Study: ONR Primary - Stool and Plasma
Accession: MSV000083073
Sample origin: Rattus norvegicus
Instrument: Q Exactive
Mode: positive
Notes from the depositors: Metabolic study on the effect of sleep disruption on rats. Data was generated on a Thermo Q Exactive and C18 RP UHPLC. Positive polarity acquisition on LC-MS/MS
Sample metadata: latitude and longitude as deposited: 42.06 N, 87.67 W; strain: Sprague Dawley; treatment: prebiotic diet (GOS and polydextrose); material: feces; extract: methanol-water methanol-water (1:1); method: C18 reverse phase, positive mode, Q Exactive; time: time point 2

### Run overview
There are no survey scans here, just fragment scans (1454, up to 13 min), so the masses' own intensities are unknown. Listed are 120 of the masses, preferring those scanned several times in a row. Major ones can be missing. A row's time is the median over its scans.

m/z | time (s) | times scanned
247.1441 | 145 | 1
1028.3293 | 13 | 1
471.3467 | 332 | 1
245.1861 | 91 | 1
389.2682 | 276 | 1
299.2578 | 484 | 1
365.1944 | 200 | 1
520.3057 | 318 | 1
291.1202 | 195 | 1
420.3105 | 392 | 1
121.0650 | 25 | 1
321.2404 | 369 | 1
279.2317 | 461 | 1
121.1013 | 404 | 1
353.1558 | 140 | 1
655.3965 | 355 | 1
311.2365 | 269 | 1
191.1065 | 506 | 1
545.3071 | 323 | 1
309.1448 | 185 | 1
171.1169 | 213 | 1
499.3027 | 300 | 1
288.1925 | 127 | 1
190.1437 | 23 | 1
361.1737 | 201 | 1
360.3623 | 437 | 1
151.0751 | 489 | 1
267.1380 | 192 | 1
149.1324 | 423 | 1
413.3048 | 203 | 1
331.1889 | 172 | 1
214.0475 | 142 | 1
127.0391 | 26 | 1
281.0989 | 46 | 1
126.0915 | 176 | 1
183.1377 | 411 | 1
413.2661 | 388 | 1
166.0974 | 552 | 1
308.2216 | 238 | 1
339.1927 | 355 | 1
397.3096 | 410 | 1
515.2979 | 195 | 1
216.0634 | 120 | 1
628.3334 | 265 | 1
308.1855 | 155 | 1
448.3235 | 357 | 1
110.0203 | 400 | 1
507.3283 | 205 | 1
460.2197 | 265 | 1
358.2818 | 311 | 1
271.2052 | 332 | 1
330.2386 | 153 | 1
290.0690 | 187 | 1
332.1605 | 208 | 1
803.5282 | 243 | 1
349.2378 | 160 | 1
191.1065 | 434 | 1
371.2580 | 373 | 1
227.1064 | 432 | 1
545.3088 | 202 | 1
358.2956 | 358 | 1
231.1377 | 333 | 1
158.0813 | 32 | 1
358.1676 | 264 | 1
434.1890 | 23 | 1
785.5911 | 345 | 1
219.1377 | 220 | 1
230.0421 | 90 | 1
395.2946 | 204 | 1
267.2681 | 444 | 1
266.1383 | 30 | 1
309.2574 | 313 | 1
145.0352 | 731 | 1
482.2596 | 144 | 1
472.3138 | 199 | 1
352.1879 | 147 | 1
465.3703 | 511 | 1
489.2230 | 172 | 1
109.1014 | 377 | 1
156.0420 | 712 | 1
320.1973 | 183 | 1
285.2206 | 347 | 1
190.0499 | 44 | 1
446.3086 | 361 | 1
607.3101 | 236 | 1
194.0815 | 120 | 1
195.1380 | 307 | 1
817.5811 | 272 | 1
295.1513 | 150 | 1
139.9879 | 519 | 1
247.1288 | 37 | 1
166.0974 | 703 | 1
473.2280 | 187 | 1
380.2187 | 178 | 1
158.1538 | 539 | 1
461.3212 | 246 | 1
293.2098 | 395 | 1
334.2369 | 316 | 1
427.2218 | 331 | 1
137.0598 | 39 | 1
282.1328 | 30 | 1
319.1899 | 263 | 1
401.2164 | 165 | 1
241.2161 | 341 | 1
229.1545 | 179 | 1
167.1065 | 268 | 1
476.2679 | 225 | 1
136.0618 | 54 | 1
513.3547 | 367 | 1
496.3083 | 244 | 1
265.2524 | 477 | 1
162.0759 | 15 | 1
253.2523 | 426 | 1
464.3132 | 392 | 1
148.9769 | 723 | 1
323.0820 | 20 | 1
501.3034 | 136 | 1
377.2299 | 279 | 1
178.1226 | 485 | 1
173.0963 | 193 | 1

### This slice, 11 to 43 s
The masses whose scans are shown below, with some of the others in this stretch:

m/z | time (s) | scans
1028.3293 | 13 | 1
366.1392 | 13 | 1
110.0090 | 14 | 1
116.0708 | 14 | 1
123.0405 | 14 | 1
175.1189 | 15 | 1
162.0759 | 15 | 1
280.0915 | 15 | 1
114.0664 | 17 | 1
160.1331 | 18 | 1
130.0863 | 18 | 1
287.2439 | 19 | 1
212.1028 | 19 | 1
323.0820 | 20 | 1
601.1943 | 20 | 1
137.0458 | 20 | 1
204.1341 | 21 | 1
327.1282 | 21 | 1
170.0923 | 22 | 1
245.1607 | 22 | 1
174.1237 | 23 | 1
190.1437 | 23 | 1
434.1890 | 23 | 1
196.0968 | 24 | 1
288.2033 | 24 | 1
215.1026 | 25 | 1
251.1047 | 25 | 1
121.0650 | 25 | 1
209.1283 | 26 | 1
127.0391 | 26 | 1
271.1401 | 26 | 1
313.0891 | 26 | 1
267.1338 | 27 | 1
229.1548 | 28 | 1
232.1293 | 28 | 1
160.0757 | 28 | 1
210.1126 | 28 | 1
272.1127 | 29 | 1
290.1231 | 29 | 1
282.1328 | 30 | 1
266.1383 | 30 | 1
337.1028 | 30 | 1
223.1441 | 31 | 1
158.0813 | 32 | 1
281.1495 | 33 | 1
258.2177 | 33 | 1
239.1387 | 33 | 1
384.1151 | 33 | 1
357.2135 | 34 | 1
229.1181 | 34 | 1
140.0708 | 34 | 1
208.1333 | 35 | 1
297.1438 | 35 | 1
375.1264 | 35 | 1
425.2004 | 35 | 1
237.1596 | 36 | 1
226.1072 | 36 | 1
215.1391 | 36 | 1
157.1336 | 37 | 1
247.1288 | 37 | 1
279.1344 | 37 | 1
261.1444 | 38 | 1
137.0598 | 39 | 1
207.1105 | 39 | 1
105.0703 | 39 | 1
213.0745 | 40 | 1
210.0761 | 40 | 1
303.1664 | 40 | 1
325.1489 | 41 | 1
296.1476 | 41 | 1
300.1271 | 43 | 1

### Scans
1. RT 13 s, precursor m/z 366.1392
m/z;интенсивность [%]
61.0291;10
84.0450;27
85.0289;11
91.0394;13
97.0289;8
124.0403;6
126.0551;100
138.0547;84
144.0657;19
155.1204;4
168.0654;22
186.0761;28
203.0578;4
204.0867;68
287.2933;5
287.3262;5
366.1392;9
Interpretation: The ion is C14H24NO10+. Likely class: Organooxygen compounds.
Fragment ions:
  61.0291 = C2H5O2+
  84.0450 = C4H6NO+
  85.0289 = C4H5O2+
  91.0394 = C3H7O3+
  97.0289 = C5H5O2+
  124.0403 = C6H6NO2+
  126.0551 = C6H8NO2+
  138.0547 = C7H8NO2+
  144.0657 = C6H10NO3+
  168.0654 = C8H10NO3+ (loss of C6H14O7)
  186.0761 = C8H12NO4+ (loss of C6H12O6)
  204.0867 = C8H14NO5+ (loss of C6H10O5)
  366.1392 = C14H24NO10+ (precursor)

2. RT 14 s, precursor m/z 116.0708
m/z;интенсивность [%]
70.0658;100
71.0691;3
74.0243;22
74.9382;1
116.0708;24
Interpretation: The ion is C5H10NO2+. Likely class: Carboxylic acids and derivatives. Possibly formed in the source.
Fragment ions:
  70.0658 = C4H8N+ (loss of CH2O2)
  74.0243 = C2H4NO2+ (loss of C3H6)
  116.0708 = C5H10NO2+ (precursor)

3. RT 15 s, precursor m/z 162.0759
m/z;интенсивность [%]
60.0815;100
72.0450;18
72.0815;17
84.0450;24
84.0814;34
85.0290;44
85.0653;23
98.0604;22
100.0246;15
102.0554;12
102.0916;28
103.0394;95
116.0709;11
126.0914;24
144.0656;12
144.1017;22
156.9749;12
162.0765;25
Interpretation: The ion is C6H12NO4+.
Candidates for C6H13NO5 [M+H-H2O]+, with the chance of each:
  Glucosamine, NC1C(O)OC(CO)C(O)C1O 14%
  2-amino-6-(hydroxymethyl)oxane-3,4,5-triol, NC1OC(CO)C(O)C(O)C1O 11%
  3-amino-3-deoxy-glucopyranose, NC1C(O)C(O)OC(CO)C1O 7%
  other 68%
Fragment ions:
  60.0815 = C3H10N+ (loss of C3H2O4)
  72.0450 = C3H6NO+ (loss of C3H6O3)
  72.0815 = C4H10N+ (loss of C2H2O4)
  84.0450 = C4H6NO+ (loss of C2H6O3)
  84.0814 = C5H10N+ (loss of CH2O4)
  85.0290 = C4H5O2+ (loss of C2H7NO2)
  85.0653 = C5H9O+ (loss of CH3NO3)
  98.0604 = C5H8NO+ (loss of CH2O2 + H2O)
  102.0554 = C4H8NO2+ (loss of C2H4O2)
  103.0394 = C4H7O3+ (loss of C2H5NO)
  116.0709 = C5H10NO2+ (loss of CH2O2)
  144.0656 = C6H10NO3+ (loss of H2O)
  162.0765 = C6H12NO4+ (precursor)

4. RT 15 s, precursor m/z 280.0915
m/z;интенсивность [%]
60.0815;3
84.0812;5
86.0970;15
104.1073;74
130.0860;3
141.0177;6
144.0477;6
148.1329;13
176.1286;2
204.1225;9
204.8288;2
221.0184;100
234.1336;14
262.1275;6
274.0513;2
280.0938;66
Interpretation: C8H20NO6P, seen as [M+Na]+; assigned to Glycero-3-phosphocholine, C[N+](C)(C)CCOP(=O)([O-])OCC(O)CO. Likely class: Glycerophospholipids.
Candidates for C8H20NO6P [M+Na]+, with the chance of each:
  Glycero-3-phosphocholine, C[N+](C)(C)CCOP(=O)([O-])OCC(O)CO 95%
  other 5%
Fragment ions:
  84.0812 = C5H10N+
  86.0970 = C5H12N+ (loss of C3H8NaO6P)
  104.1073 = C5H14NO+ choline
  148.1329 = C7H18NO2+ (loss of CH2NaO4P)
  221.0184 = C5H11NaO6P+ (*CCOP(=O)([O-])OCC(O)CO)
  280.0938 = C8H20NNaO6P+ (precursor)

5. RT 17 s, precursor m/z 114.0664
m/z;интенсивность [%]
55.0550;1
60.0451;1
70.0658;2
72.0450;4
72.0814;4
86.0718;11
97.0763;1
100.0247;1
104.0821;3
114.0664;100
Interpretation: The ion is C4H8N3O+.
Fragment ions:
  60.0451 = C2H6NO+ (loss of C2H2N2)
  72.0450 = C3H6NO+ (loss of CH2N2)
  86.0718 = C3H8N3+ (loss of CO)
  114.0664 = C4H8N3O+ (precursor)

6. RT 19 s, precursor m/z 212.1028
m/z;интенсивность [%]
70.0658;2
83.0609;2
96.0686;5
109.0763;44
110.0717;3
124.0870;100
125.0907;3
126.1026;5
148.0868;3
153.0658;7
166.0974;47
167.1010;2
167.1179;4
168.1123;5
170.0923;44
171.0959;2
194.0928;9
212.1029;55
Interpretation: Tentative: N-Acetyl-3-methylhistidine (C9H13N3O3, [M+H]+), CC(=O)NC(Cc1cncn1C)C(=O)O, or a close isomer. Compound class: Organic acids and derivatives > Carboxylic acids and derivatives.
Fragment ions:
  83.0609 = C4H7N2+ (loss of C5H7NO3)
  109.0763 = C6H9N2+ (loss of C3H5NO3)
  124.0870 = C6H10N3+ (loss of C3H4O3)
  126.1026 = C6H12N3+ (loss of C3H2O3)
  148.0868 = C8H10N3+ (loss of CH2O2 + H2O)
  153.0658 = C7H9N2O2+ (loss of C2H5NO)
  166.0974 = C8H12N3O+ (loss of CH2O2)
  170.0923 = C7H12N3O2+ (loss of C2H2O)
  194.0928 = C9H12N3O2+ (loss of H2O)
  212.1029 = C9H14N3O3+ (precursor)

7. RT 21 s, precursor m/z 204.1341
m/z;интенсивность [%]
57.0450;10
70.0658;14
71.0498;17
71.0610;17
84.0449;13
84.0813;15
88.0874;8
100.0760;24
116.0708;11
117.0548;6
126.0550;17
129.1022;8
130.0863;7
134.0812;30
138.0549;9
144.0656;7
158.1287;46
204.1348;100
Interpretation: Ion C8H18N3O3+, likely [M+H]+ of C8H17N3O3; structure open.
Candidates for C8H17N3O3 [M+H]+, with the chance of each:
  CN=C(NC)NCCCC(O)C(=O)O (in silico) 15%
  other 85%
Fragment ions:
  57.0450 = C2H5N2+ (loss of C6H13NO3)
  70.0658 = C4H8N+ (loss of C4H10N2O3)
  71.0498 = C4H7O+ (loss of C4H11N3O2)
  71.0610 = C3H7N2+ (loss of C5H11NO3)
  84.0449 = C4H6NO+ (loss of C4H12N2O2)
  84.0813 = C5H10N+ (loss of C3H8N2O3)
  88.0874 = C3H10N3+ (loss of C5H8O3)
  100.0760 = C5H10NO+ (loss of C3H8N2O2)
  116.0708 = C5H10NO2+ (loss of C3H8N2O)
  117.0548 = C5H9O3+ (loss of C3H9N3)
  126.0550 = C6H8NO2+
  129.1022 = C6H13N2O+ (loss of C2H5NO2)
  130.0863 = C6H12NO2+ (loss of C2H6N2O)
  134.0812 = C5H12NO3+ (loss of C3H6N2)
  144.0656 = C6H10NO3+ (loss of C2H8N2)
  158.1287 = C7H16N3O+ (loss of CH2O2)
  204.1348 = C8H18N3O3+ (precursor)

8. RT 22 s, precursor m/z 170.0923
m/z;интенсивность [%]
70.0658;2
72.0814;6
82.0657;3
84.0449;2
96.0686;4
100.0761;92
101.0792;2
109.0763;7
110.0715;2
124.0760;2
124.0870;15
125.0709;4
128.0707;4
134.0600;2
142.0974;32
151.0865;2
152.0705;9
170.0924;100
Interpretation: The ion is C7H12N3O2+. Possibly formed in the source.
Fragment ions:
  72.0814 = C4H10N+ (loss of C3H2N2O2)
  100.0761 = C5H10NO+ (loss of C2H2N2O)
  109.0763 = C6H9N2+ (loss of CH3NO2)
  124.0870 = C6H10N3+ (loss of CH2O2)
  125.0709 = C6H9N2O+ (loss of CH3NO)
  142.0974 = C6H12N3O+ (loss of CO)
  170.0924 = C7H12N3O2+ (precursor)

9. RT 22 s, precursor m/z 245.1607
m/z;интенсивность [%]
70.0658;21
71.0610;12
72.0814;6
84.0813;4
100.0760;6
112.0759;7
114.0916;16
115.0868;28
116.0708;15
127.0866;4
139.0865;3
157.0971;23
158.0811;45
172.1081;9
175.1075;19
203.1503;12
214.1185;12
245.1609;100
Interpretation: Ion C10H21N4O3+, likely [M+H]+ of C10H20N4O3; structure open. Likely class: Carboxylic acids and derivatives.
Candidates for C10H20N4O3 [M+H]+, with the chance of each:
  CN=C(NC)NCCCC(NC(C)=O)C(=O)O (in silico) 23%
  other 77%
Fragment ions:
  70.0658 = C4H8N+ (loss of C6H13N3O3)
  71.0610 = C3H7N2+ (loss of C7H14N2O3)
  72.0814 = C4H10N+ (loss of C6H11N3O3)
  84.0813 = C5H10N+ (loss of C5H11N3O3)
  100.0760 = C5H10NO+ (loss of C5H11N3O2)
  112.0759 = C6H10NO+ (loss of C4H11N3O2)
  114.0916 = C6H12NO+ (loss of C4H9N3O2)
  115.0868 = C5H11N2O+ (loss of C5H10N2O2)
  116.0708 = C5H10NO2+ (loss of C5H11N3O)
  127.0866 = C6H11N2O+ (loss of C4H10N2O2)
  139.0865 = C7H11N2O+ (loss of C3H10N2O2)
  157.0971 = C7H13N2O2+ (loss of C3H8N2O)
  158.0811 = C7H12NO3+ (loss of C3H9N3)
  172.1081 = C7H14N3O2+ (loss of C3H7NO)
  175.1075 = C7H15N2O3+ (loss of C3H6N2)
  203.1503 = C8H19N4O2+ (loss of C2H2O)
  214.1185 = C9H16N3O3+ (loss of CH5N)
  245.1609 = C10H21N4O3+ (precursor)

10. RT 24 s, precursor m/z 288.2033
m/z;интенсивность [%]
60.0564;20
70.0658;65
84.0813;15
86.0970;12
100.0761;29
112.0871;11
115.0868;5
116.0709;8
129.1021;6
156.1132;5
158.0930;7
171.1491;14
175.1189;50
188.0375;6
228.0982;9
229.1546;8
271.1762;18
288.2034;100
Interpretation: [M+H]+ of C12H25N5O3. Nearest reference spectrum 2-(2-amino-5-carbamimidamidopentanamido)-3-methylpentanoic acid, CCC(C)C(NC(=O)C(N)CCCN=C(N)N)C(=O)O; the fit is partial, so an isomer is as likely. Alternative with the same formula: isoleucylarginine (CCC(C)C(N)C(=O)NC(CCCN=C(N)N)C(=O)O). Belongs to Carboxylic acids and derivatives.
Fragment ions:
  70.0658 = C4H8N+
  84.0813 = C5H10N+
  86.0970 = C5H12N+
  112.0871 = C5H10N3+ (loss of C7H16N2O3)
  115.0868 = C5H11N2O+ (loss of C7H15N3O2)
  116.0709 = C5H10NO2+ (loss of C7H16N4O)
  129.1021 = C6H13N2O+ (loss of C6H13N3O2)
  156.1132 = C7H14N3O+ (loss of C5H12N2O2)
  158.0930 = C6H12N3O2+ (loss of C6H14N2O)
  175.1189 = C6H15N4O2+ (loss of C6H11NO)
  229.1546 = C11H21N2O3+ (loss of CH5N3)
  271.1762 = C12H23N4O3+ (loss of NH3)
  288.2034 = C12H26N5O3+ (precursor)

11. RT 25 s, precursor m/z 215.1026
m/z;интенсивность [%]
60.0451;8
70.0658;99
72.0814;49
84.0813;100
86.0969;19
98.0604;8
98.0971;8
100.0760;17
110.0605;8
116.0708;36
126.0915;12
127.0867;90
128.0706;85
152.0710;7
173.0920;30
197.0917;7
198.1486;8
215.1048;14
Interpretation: The ion is C9H15N2O4+. Likely class: Carboxylic acids and derivatives.
Fragment ions:
  60.0451 = C2H6NO+ (loss of C7H9NO3)
  70.0658 = C4H8N+ (loss of C5H7NO4)
  72.0814 = C4H10N+ (loss of C5H5NO4)
  84.0813 = C5H10N+ (loss of C4H5NO4)
  86.0969 = C5H12N+ (loss of C4H3NO4)
  98.0604 = C5H8NO+ (loss of C4H7NO3)
  98.0971 = C6H12N+ (loss of C3H3NO4)
  100.0760 = C5H10NO+ (loss of C4H5NO3)
  110.0605 = C6H8NO+ (loss of C3H7NO3)
  116.0708 = C5H10NO2+ (loss of C4H5NO2)
  126.0915 = C7H12NO+ (loss of C2H3NO3)
  127.0867 = C6H11N2O+ (loss of C3H4O3)
  128.0706 = C6H10NO2+ (loss of C3H5NO2)
  152.0710 = C8H10NO2+ (loss of CH5NO2)
  173.0920 = C7H13N2O3+ (loss of C2H2O)
  197.0917 = C9H13N2O3+ (loss of H2O)
  215.1048 = C9H15N2O4+ (precursor)

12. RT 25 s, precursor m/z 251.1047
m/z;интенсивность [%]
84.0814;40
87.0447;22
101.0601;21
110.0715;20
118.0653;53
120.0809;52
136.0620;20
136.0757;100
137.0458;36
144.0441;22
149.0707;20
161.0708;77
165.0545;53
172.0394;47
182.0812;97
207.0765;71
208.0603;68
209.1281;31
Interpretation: Small ions: 120.0809 C8H10N+, 118.0653 C8H8N+, 110.0715 C5H8N3+, 101.0601 C5H9O2+, 87.0447 C4H7O2+, 84.0814 C5H10N+. Possible markers: 120.0809 (phenylalanine immonium), 110.0715 (histidine immonium), 84.0814 (lysine or pipecolate immonium). No confident formula. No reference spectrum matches.

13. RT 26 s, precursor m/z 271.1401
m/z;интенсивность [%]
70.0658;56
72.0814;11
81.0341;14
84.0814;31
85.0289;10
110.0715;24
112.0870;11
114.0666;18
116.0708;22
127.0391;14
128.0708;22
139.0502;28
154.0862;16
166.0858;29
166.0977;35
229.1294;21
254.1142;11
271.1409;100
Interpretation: Ion C11H19N4O4+, likely [M+H]+ of C11H18N4O4; structure open.
Fragment ions:
  70.0658 = C4H8N+
  72.0814 = C4H10N+ (loss of C7H9N3O4)
  81.0341 = C5H5O+ (loss of C6H14N4O3)
  84.0814 = C5H10N+ (loss of C6H9N3O4)
  85.0289 = C4H5O2+ (loss of C7H14N4O2)
  110.0715 = C5H8N3+ (loss of C6H11NO4)
  112.0870 = C5H10N3+ (loss of C6H9NO4)
  114.0666 = C4H8N3O+ (loss of C7H11NO3)
  116.0708 = C5H10NO2+ (loss of C6H9N3O2)
  127.0391 = C6H7O3+ (loss of C5H12N4O)
  128.0708 = C6H10NO2+ (loss of C5H9N3O2)
  139.0502 = C6H7N2O2+ (loss of C5H12N2O2)
  154.0862 = C8H12NO2+ (loss of C3H7N3O2)
  166.0858 = C9H12NO2+ (loss of C2H7N3O2)
  166.0977 = C8H12N3O+ (loss of C3H7NO3)
  229.1294 = C9H17N4O3+ (loss of C2H2O)
  254.1142 = C11H16N3O4+ (loss of NH3)
  271.1409 = C11H19N4O4+ (precursor)

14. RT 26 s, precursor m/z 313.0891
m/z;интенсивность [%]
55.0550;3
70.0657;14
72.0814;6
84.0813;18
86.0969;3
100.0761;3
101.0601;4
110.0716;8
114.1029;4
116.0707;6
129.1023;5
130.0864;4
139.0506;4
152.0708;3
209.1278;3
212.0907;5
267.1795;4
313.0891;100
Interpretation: Small ions: 152.0708 C8H10NO2+, 130.0864 C6H12NO2+, 129.1023 C6H13N2O+, 116.0707 C5H10NO2+, 110.0716 C5H8N3+, 101.0601 C5H9O2+, 100.0761 C5H10NO+, 86.0969 C5H12N+, 84.0813 C5H10N+, 72.0814 C4H10N+, 70.0657 C4H8N+. Possible markers: 110.0716 (histidine immonium), 86.0969 (leucine or isoleucine immonium), 84.0813 (lysine or pipecolate immonium). Tentative formulas, best first: C10H13N6O6+ 0.45. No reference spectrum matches.

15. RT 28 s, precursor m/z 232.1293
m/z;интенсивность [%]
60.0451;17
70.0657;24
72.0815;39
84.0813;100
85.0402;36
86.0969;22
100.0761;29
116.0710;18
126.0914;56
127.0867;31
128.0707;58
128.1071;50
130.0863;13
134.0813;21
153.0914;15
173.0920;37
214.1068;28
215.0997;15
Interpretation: Ion C9H18N3O4+, likely [M+H]+ of C9H17N3O4; structure open. Likely class: Carboxylic acids and derivatives.
Candidates for C9H17N3O4 [M+H]+, with the chance of each:
  N-acetylhomocitrulline, CC(=O)NC(CCCCNC(N)=O)C(=O)O 44%
  CC(=O)NC(=O)NCCCCC(N)C(=O)O (in silico) 3%
  other 53%
Fragment ions:
  60.0451 = C2H6NO+ (loss of C7H12N2O3)
  70.0657 = C4H8N+ (loss of C5H10N2O4)
  72.0815 = C4H10N+ (loss of C5H8N2O4)
  84.0813 = C5H10N+ (loss of C4H8N2O4)
  85.0402 = C3H5N2O+ (loss of C6H13NO3)
  86.0969 = C5H12N+ (loss of C4H6N2O4)
  100.0761 = C5H10NO+ (loss of C4H8N2O3)
  116.0710 = C5H10NO2+ (loss of C4H8N2O2)
  126.0914 = C7H12NO+ (loss of C2H6N2O3)
  127.0867 = C6H11N2O+ (loss of C3H7NO3)
  128.0707 = C6H10NO2+ (loss of C3H8N2O2)
  128.1071 = C7H14NO+ (loss of C2H4N2O3)
  130.0863 = C6H12NO2+ (loss of C3H6N2O2)
  134.0813 = C5H12NO3+ (loss of C4H6N2O)
  173.0920 = C7H13N2O3+ (loss of C2H5NO)

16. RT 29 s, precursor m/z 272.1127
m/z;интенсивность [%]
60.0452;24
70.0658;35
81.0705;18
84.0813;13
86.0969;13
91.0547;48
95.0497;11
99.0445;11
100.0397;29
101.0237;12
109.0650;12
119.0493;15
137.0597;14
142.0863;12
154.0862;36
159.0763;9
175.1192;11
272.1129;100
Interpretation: Best ion formula, uncertain: C12H18NO6+.
Fragment ions:
  60.0452 = C2H6NO+
  70.0658 = C4H8N+
  81.0705 = C6H9+ (loss of C6H9NO6)
  84.0813 = C5H10N+ (loss of C7H8O6)
  86.0969 = C5H12N+ (loss of C7H6O6)
  91.0547 = C7H7+ (loss of C5H11NO6)
  95.0497 = C6H7O+ (loss of C6H11NO5)
  99.0445 = C5H7O2+ (loss of C7H11NO4)
  100.0397 = C4H6NO2+ (loss of C8H12O4)
  101.0237 = C4H5O3+ (loss of C8H13NO3)
  109.0650 = C7H9O+ (loss of C5H9NO5)
  119.0493 = C8H7O+ (loss of C4H11NO5)
  137.0597 = C8H9O2+ (loss of C4H9NO4)
  142.0863 = C7H12NO2+ (loss of C5H6O4)
  154.0862 = C8H12NO2+ (loss of C4H6O4)
  272.1129 = C12H18NO6+ (precursor)

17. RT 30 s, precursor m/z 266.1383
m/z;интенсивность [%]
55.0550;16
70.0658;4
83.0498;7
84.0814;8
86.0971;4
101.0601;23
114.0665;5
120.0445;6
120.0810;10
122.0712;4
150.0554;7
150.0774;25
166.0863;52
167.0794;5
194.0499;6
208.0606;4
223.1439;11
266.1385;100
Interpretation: The ion is C14H20NO4+.
Fragment ions:
  55.0550 = C4H7+
  70.0658 = C4H8N+ (loss of C10H12O4)
  83.0498 = C5H7O+ (loss of C9H13NO3)
  84.0814 = C5H10N+ (loss of C9H10O4)
  86.0971 = C5H12N+ (loss of C9H8O4)
  101.0601 = C5H9O2+ (loss of C9H11NO2)
  120.0445 = C7H6NO+ (loss of C7H14O3)
  120.0810 = C8H10N+ (loss of C6H10O4)
  150.0554 = C8H8NO2+ (loss of C6H12O2)
  166.0863 = C9H12NO2+ (loss of C5H8O2)
  208.0606 = C10H10NO4+ (loss of C4H10)
  266.1385 = C14H20NO4+ (precursor)

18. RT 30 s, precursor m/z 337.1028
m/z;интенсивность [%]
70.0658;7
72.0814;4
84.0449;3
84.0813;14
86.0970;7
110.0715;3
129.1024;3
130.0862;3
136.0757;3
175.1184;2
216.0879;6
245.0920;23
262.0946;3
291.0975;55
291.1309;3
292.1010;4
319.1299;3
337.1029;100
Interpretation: Best ion formula, uncertain: C15H17N2O7+.
Fragment ions:
  70.0658 = C4H8N+
  72.0814 = C4H10N+
  84.0449 = C4H6NO+
  84.0813 = C5H10N+
  86.0970 = C5H12N+
  130.0862 = C6H12NO2+
  136.0757 = C8H10NO+
  216.0879 = C9H14NO5+ (loss of C6H3NO2)
  245.0920 = C13H13N2O3+ (loss of C2H4O4)
  291.0975 = C14H15N2O5+ (loss of CH2O2)
  337.1029 = C15H17N2O7+ (precursor)

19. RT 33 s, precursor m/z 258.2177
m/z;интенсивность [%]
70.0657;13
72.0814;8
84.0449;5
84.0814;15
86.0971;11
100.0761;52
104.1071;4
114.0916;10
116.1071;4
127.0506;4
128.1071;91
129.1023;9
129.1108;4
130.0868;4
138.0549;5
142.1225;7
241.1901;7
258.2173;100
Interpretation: Ion C13H28N3O2+, likely [M+H]+ of C13H27N3O2; structure open.
Candidates for C13H27N3O2 [M+H]+, with the chance of each:
  CCCC(=O)NCCCCNCCCNC(C)=O (in silico) 12%
  CCCC(=O)NCCCNCCCCNC(C)=O (in silico) 7%
  other 81%
Fragment ions:
  70.0657 = C4H8N+ (loss of C9H20N2O2)
  72.0814 = C4H10N+ (loss of C9H18N2O2)
  84.0449 = C4H6NO+ (loss of C9H22N2O)
  84.0814 = C5H10N+ (loss of C8H18N2O2)
  86.0971 = C5H12N+ (loss of C8H16N2O2)
  100.0761 = C5H10NO+ (loss of C8H18N2O)
  114.0916 = C6H12NO+ (loss of C7H16N2O)
  116.1071 = C6H14NO+ (loss of C7H14N2O)
  127.0506 = C5H7N2O2+
  128.1071 = C7H14NO+ (loss of C6H14N2O)
  129.1023 = C6H13N2O+ (loss of C7H15NO)
  130.0868 = C6H12NO2+ (loss of C7H16N2)
  138.0549 = C7H8NO2+
  142.1225 = C8H16NO+ (loss of C5H12N2O)
  258.2173 = C13H28N3O2+ (precursor)

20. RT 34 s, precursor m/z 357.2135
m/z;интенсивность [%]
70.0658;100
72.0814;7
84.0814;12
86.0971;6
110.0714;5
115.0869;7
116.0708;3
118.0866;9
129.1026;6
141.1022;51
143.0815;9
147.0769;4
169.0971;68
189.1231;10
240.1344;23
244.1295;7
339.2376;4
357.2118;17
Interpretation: Ion C16H29N4O5+, likely [M+H]+ of C16H28N4O5; structure open. Likely class: Polypeptides.
Candidates for C16H28N4O5 [M+H]+, with the chance of each:
  CC(NC(=O)C(C)NC(=O)C1CCCN1)C(=O)NC(C(=O)O)C(C)C (in silico) 22%
  other 78%
Fragment ions:
  70.0658 = C4H8N+
  72.0814 = C4H10N+
  84.0814 = C5H10N+
  86.0971 = C5H12N+
  110.0714 = C5H8N3+
  115.0869 = C5H11N2O+
  118.0866 = C5H12NO2+
  129.1026 = C6H13N2O+
  141.1022 = C7H13N2O+
  143.0815 = C6H11N2O2+
  169.0971 = C8H13N2O2+ (loss of C8H16N2O3)
  189.1231 = C8H17N2O3+ (loss of C8H12N2O2)
  240.1344 = C11H18N3O3+ (loss of C5H11NO2)
  244.1295 = C10H18N3O4+ (loss of C6H11NO)
  357.2118 = C16H29N4O5+ (precursor)

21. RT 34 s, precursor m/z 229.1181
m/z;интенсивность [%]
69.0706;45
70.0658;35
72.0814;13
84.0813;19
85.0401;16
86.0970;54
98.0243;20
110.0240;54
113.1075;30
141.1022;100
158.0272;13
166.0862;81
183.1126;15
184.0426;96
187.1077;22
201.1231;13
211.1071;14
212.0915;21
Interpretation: The ion is C10H17N2O4+. Likely class: Carboxylic acids and derivatives.
Candidates for C10H18N2O5 [M+H-H2O]+, with the chance of each:
  Asp-Ile, CCC(C)C(NC(=O)C(N)CC(=O)O)C(=O)O 25%
  aspartylleucine, CC(C)CC(NC(=O)C(N)CC(=O)O)C(=O)O 3%
  other 72%
Fragment ions:
  69.0706 = C5H9+ (loss of C5H8N2O4)
  70.0658 = C4H8N+ (loss of C6H9NO4)
  72.0814 = C4H10N+ (loss of C6H7NO4)
  84.0813 = C5H10N+ (loss of C5H7NO4)
  85.0401 = C3H5N2O+ (loss of C7H12O3)
  86.0970 = C5H12N+ (loss of C5H5NO4)
  98.0243 = C4H4NO2+ (loss of C6H13NO2)
  110.0240 = C5H4NO2+ (loss of C5H13NO2)
  113.1075 = C6H13N2+ (loss of C4H4O4)
  141.1022 = C7H13N2O+ (loss of C3H4O3)
  166.0862 = C9H12NO2+ (loss of CH5NO2)
  183.1126 = C9H15N2O2+ (loss of CH2O2)
  187.1077 = C8H15N2O3+ (loss of C2H2O)
  201.1231 = C9H17N2O3+ (loss of CO)
  211.1071 = C10H15N2O3+ (loss of H2O)
  212.0915 = C10H14NO4+ (loss of NH3)

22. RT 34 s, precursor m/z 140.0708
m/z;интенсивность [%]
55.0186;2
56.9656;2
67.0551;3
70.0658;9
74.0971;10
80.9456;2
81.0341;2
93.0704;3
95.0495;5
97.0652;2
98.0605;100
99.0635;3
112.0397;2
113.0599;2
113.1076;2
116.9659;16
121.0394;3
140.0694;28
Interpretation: The ion is C7H10NO2+.
Candidates for C7H11NO3 [M+H-H2O]+, with the chance of each:
  2-oxo-1-pyrrolidinepropionate, O=C(O)CCN1CCCC1=O 44%
  other 56%
Fragment ions:
  70.0658 = C4H8N+ (loss of C3H2O2)
  95.0495 = C6H7O+ (loss of CH3NO)
  98.0605 = C5H8NO+ (loss of C2H2O)
  140.0694 = C7H10NO2+ (precursor)

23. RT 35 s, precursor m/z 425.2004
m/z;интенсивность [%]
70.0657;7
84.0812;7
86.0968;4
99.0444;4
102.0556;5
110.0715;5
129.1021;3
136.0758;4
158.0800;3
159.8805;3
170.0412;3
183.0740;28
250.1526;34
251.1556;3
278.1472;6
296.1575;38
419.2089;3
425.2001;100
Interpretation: Ion C17H30N4NaO7+, likely [M+Na]+ of C17H30N4O7; structure open.
Fragment ions:
  70.0657 = C4H8N+
  84.0812 = C5H10N+
  86.0968 = C5H12N+
  99.0444 = C5H7O2+
  102.0556 = C4H8NO2+
  110.0715 = C5H8N3+
  129.1021 = C6H13N2O+
  136.0758 = C8H10NO+
  183.0740 = C6H12N2NaO3+
  250.1526 = C11H21N3NaO2+ (loss of C6H9NO5)
  278.1472 = C12H21N3NaO3+ (loss of C5H9NO4)
  296.1575 = C12H23N3NaO4+ (loss of C5H7NO3)
  425.2001 = C17H30N4NaO7+ (precursor)

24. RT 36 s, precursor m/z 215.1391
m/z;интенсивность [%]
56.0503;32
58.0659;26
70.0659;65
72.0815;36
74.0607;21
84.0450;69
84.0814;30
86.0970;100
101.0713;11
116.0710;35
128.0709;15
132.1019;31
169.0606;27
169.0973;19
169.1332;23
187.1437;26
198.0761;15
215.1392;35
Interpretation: The ion is C10H19N2O3+.
Candidates for C10H20N2O4 [M+H-H2O]+, with the chance of each:
  Thr-Ile, CCC(C)C(NC(=O)C(N)C(C)O)C(=O)O 12%
  other 88%
Fragment ions:
  56.0503 = C3H6N+ (loss of C7H13NO3)
  58.0659 = C3H8N+ (loss of C7H11NO3)
  70.0659 = C4H8N+ (loss of C6H11NO3)
  72.0815 = C4H10N+ (loss of C6H9NO3)
  74.0607 = C3H8NO+ (loss of C7H11NO2)
  84.0450 = C4H6NO+ (loss of C6H13NO2)
  84.0814 = C5H10N+ (loss of C5H9NO3)
  86.0970 = C5H12N+ (loss of C5H7NO3)
  101.0713 = C4H9N2O+ (loss of C6H10O2)
  116.0710 = C5H10NO2+ (loss of C5H9NO)
  128.0709 = C6H10NO2+ (loss of C4H9NO)
  132.1019 = C6H14NO2+ (loss of C4H5NO)
  169.0973 = C8H13N2O2+ (loss of C2H6O)
  169.1332 = C9H17N2O+ (loss of CH2O2)
  187.1437 = C9H19N2O2+ (loss of CO)
  215.1392 = C10H19N2O3+ (precursor)

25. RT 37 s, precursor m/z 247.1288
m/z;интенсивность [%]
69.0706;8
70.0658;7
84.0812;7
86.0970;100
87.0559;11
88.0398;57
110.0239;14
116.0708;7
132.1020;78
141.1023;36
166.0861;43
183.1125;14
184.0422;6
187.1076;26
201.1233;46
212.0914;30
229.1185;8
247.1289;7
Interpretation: aspartylleucine, C10H18N2O5, [M+H]+, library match (level 2). SMILES CC(C)CC(NC(=O)C(N)CC(=O)O)C(=O)O Isomers are not excluded. Belongs to Carboxylic acids and derivatives.
Fragment ions:
  69.0706 = C5H9+ (loss of C5H10N2O5)
  70.0658 = C4H8N+ (loss of C6H11NO5)
  84.0812 = C5H10N+ (loss of C5H9NO5)
  86.0970 = C5H12N+ (loss of C5H7NO5)
  87.0559 = C3H7N2O+ (loss of C7H12O4)
  88.0398 = C3H6NO2+ (loss of C7H13NO3)
  110.0239 = C5H4NO2+
  116.0708 = C5H10NO2+ (loss of C5H9NO3)
  132.1020 = C6H14NO2+ (loss of C4H5NO3)
  141.1023 = C7H13N2O+ (loss of C3H6O4)
  166.0861 = C9H12NO2+
  183.1125 = C9H15N2O2+ (loss of CH2O2 + H2O)
  187.1076 = C8H15N2O3+ (loss of C2H4O2)
  201.1233 = C9H17N2O3+ (loss of CH2O2)
  212.0914 = C10H14NO4+ (loss of H2O + NH3)
  229.1185 = C10H17N2O4+ (loss of H2O)
  247.1289 = C10H19N2O5+ (precursor)

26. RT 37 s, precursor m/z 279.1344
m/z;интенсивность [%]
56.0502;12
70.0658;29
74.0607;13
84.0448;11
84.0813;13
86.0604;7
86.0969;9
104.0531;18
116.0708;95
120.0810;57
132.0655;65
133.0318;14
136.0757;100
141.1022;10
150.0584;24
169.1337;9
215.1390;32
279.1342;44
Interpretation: [M+H]+ of C14H18N2O4; a weak lead is NC(Cc1ccccc1)C(=O)N1CC(O)CC1C(=O)O or something close to it. Likely class: Carboxylic acids and derivatives.
Fragment ions:
  56.0502 = C3H6N+
  70.0658 = C4H8N+
  74.0607 = C3H8NO+
  84.0448 = C4H6NO+ (loss of C10H13NO3)
  84.0813 = C5H10N+ (loss of C9H9NO4)
  86.0604 = C4H8NO+ (loss of C10H11NO3)
  86.0969 = C5H12N+ (loss of C9H7NO4)
  116.0708 = C5H10NO2+ (loss of C9H9NO2)
  120.0810 = C8H10N+ (loss of C6H9NO4)
  132.0655 = C5H10NO3+ (loss of C9H9NO)
  136.0757 = C8H10NO+ (loss of C6H9NO3)
  141.1022 = C7H13N2O+ (loss of C7H6O3)
  279.1342 = C14H19N2O4+ (precursor)

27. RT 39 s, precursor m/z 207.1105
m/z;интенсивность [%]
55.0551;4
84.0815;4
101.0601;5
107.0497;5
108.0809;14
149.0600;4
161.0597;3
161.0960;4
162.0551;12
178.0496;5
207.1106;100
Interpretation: The ion is C9H16N2NaO2+. This ion alone may not settle the call.
Fragment ions:
  55.0551 = C4H7+ (loss of C5H9N2NaO2)
  84.0815 = C5H10N+ (loss of C4H6NNaO2)
  101.0601 = C5H9O2+ (loss of C4H7N2Na)
  107.0497 = C7H7O+
  108.0809 = C7H10N+ (loss of C2H6NNaO2)
  207.1106 = C9H16N2NaO2+ (precursor)

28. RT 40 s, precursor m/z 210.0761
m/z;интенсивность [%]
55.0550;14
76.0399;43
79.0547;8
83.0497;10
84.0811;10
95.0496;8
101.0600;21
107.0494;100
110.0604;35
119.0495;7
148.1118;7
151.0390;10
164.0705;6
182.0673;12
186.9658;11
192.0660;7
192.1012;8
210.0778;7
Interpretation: [M+H]+ of C10H11NO4; best candidate, uncertain: 4-Hydroxyphenylacetylglycine, O=C(O)CNC(=O)Cc1ccc(O)cc1. Likely class: Carboxylic acids and derivatives.
Candidates for C10H11NO4 [M+H]+, with the chance of each:
  4-Hydroxyphenylacetylglycine, O=C(O)CNC(=O)Cc1ccc(O)cc1 56%
  other 44%
Fragment ions:
  55.0550 = C4H7+ (loss of C6H5NO4)
  76.0399 = C2H6NO2+ (loss of C8H6O2)
  79.0547 = C6H7+ (loss of C4H5NO4)
  83.0497 = C5H7O+ (loss of C5H5NO3)
  95.0496 = C6H7O+ (loss of C4H5NO3)
  101.0600 = C5H9O2+ (loss of C5H3NO2)
  107.0494 = C7H7O+ (loss of C3H5NO3)
  110.0604 = C6H8NO+ (loss of C4H4O3)
  119.0495 = C8H7O+ (loss of C2H5NO3)
  151.0390 = C8H7O3+ (loss of C2H5NO)
  164.0705 = C9H10NO2+ (loss of CH2O2)
  192.0660 = C10H10NO3+ (loss of H2O)
  210.0778 = C10H12NO4+ (precursor)

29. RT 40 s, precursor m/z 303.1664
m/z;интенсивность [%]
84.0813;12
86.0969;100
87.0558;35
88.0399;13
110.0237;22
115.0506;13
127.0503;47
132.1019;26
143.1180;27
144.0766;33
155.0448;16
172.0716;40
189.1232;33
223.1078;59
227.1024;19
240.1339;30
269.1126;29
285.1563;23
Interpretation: Ion C12H23N4O5+, likely [M+H]+ of C12H22N4O5; structure open.
Candidates for C12H22N4O5 [M+H]+, with the chance of each:
  Asn-Gly-Ile, CCC(C)C(NC(=O)CNC(=O)C(N)CC(N)=O)C(=O)O 11%
  Asn-Gly-Leu, CC(C)CC(NC(=O)CNC(=O)C(N)CC(N)=O)C(=O)O 6%
  other 83%
Fragment ions:
  84.0813 = C5H10N+
  86.0969 = C5H12N+
  87.0558 = C3H7N2O+
  88.0399 = C3H6NO2+
  110.0237 = C5H4NO2+ (loss of C7H19N3O3)
  115.0506 = C4H7N2O2+ (loss of C8H16N2O3)
  127.0503 = C5H7N2O2+ (loss of C7H16N2O3)
  132.1019 = C6H14NO2+ (loss of C6H9N3O3)
  143.1180 = C7H15N2O+ (loss of C5H8N2O4)
  144.0766 = C5H10N3O2+ (loss of C7H13NO3)
  155.0448 = C6H7N2O3+ (loss of C6H16N2O2)
  172.0716 = C6H10N3O3+ (loss of C6H13NO2)
  189.1232 = C8H17N2O3+ (loss of C4H6N2O2)
  223.1078 = C11H15N2O3+
  227.1024 = C10H15N2O4+ (loss of C2H8N2O)
  240.1339 = C11H18N3O3+ (loss of CH5NO2)
  285.1563 = C12H21N4O4+ (loss of H2O)

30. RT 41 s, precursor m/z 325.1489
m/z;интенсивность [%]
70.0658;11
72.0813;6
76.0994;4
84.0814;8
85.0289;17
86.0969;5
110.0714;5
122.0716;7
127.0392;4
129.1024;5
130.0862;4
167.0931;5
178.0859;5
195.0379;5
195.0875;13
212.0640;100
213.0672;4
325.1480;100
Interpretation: Comes out with scan 29, and the two masses fit one molecule, C12H22N4O5, as [M+H]+ there and [M+Na]+ here. So this ion is probably C12H22N4NaO5+.
Fragment ions:
  70.0658 = C4H8N+
  72.0813 = C4H10N+
  84.0814 = C5H10N+
  85.0289 = C4H5O2+
  86.0969 = C5H12N+
  110.0714 = C5H8N3+
  122.0716 = C6H8N3+
  129.1024 = C6H13N2O+ (loss of C6H9N2NaO4)
  167.0931 = C7H11N4O+ (loss of C5H11NaO4)
  178.0859 = C10H12NO2+
  195.0379 = C6H8N2NaO4+ (loss of C6H14N2O)
  195.0875 = C8H11N4O2+
  212.0640 = C6H11N3NaO4+ (loss of C6H11NO)
  325.1480 = C12H22N4NaO5+ (precursor)

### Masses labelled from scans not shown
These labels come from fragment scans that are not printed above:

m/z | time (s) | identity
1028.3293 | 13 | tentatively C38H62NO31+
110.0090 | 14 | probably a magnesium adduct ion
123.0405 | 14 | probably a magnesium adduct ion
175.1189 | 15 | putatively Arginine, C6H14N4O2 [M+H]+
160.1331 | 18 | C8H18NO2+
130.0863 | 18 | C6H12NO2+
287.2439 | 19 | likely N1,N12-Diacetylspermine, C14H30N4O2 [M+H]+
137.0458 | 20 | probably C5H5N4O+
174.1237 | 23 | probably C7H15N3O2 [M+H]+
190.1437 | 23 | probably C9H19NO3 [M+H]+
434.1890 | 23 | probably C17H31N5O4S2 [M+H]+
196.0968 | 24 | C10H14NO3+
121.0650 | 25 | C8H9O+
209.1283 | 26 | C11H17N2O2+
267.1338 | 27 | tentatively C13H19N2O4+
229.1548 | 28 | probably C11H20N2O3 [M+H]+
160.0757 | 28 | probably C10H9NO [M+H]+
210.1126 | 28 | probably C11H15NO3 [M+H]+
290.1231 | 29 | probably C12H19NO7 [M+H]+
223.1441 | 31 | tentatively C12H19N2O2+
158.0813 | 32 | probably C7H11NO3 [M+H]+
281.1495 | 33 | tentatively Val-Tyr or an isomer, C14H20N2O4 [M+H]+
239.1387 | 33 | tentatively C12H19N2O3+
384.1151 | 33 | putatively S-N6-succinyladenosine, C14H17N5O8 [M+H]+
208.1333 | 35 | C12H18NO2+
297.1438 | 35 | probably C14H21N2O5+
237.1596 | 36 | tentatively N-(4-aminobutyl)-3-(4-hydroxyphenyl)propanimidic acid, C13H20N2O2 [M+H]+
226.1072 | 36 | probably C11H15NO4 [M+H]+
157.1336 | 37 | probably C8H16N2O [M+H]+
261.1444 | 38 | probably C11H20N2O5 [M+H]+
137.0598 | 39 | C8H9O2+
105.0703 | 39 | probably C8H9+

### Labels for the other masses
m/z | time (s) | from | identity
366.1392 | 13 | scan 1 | C14H24NO10+
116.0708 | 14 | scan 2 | C5H10NO2+
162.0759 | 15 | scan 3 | C6H12NO4+
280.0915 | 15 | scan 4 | Glycero-3-phosphocholine, C8H20NO6P [M+Na]+
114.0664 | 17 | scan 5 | C4H8N3O+
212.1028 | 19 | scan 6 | tentatively N-Acetyl-3-methylhistidine or an isomer, C9H13N3O3 [M+H]+
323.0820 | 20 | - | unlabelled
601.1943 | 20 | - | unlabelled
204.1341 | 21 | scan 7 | probably C8H17N3O3 [M+H]+
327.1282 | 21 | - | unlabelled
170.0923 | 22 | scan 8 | C7H12N3O2+
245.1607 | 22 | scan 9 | probably C10H20N4O3 [M+H]+
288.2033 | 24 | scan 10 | tentatively 2-(2-amino-5-carbamimidamidopentanamido)-3-methylpentanoic acid or an isomer, C12H25N5O3 [M+H]+
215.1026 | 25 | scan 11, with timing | probably [M+H-NH3]+ of the molecule that gives 232.1293 (C9H17N3O4)
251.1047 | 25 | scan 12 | unlabelled
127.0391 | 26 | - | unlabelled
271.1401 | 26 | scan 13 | probably C11H18N4O4 [M+H]+
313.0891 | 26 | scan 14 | unlabelled
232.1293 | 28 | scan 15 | probably C9H17N3O4 [M+H]+
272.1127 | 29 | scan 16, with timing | probably [M+H-H2O]+ of the molecule that gives 290.1231 (C12H19NO7)
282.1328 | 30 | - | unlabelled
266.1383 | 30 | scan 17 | C14H20NO4+
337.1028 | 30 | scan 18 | tentatively C15H17N2O7+
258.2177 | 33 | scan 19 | probably C13H27N3O2 [M+H]+
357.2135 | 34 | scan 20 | probably C16H28N4O5 [M+H]+
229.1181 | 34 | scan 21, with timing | probably [M+H-H2O]+ of the molecule that gives 247.1288 (putatively aspartylleucine or an isomer)
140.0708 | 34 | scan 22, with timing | probably [M+H-H2O]+ of the molecule that gives 158.0813 (C7H11NO3)
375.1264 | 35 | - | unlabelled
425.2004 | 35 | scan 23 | probably C17H30N4O7 [M+Na]+
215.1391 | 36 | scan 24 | C10H19N2O3+
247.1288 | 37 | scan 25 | putatively aspartylleucine or an isomer, C10H18N2O5 [M+H]+
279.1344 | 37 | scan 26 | tentatively NC(Cc1ccccc1)C(=O)N1CC(O)CC1C(=O)O or an isomer, C14H18N2O4 [M+H]+
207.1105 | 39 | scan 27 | probably C9H16N2NaO2+
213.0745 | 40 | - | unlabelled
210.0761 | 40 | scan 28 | tentatively 4-Hydroxyphenylacetylglycine, C10H11NO4 [M+H]+
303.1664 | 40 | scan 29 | probably C12H22N4O5 [M+H]+
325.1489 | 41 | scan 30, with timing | probably [M+Na]+ of the molecule that gives 303.1664 (C12H22N4O5)
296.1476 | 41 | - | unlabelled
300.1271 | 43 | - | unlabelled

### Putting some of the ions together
- At 28 s, 2 masses probably come from one molecule, C9H17N3O4: 232.1293 [M+H]+ and 215.1026 [M+H-NH3]+.
- At 29 s, 2 masses probably come from one molecule, C12H19NO7: 290.1231 [M+H]+ and 272.1127 [M+H-H2O]+.
- At 32 s, 2 masses probably come from one molecule, C7H11NO3: 158.0813 [M+H]+ and 140.0708 [M+H-H2O]+.
- At 37 s, 2 masses probably come from one molecule, putatively aspartylleucine or an isomer (C10H18N2O5): 247.1288 [M+H]+ and 229.1181 [M+H-H2O]+.
- At 40 s, 2 masses probably come from one molecule, C12H22N4O5: 303.1664 [M+H]+ and 325.1489 [M+Na]+.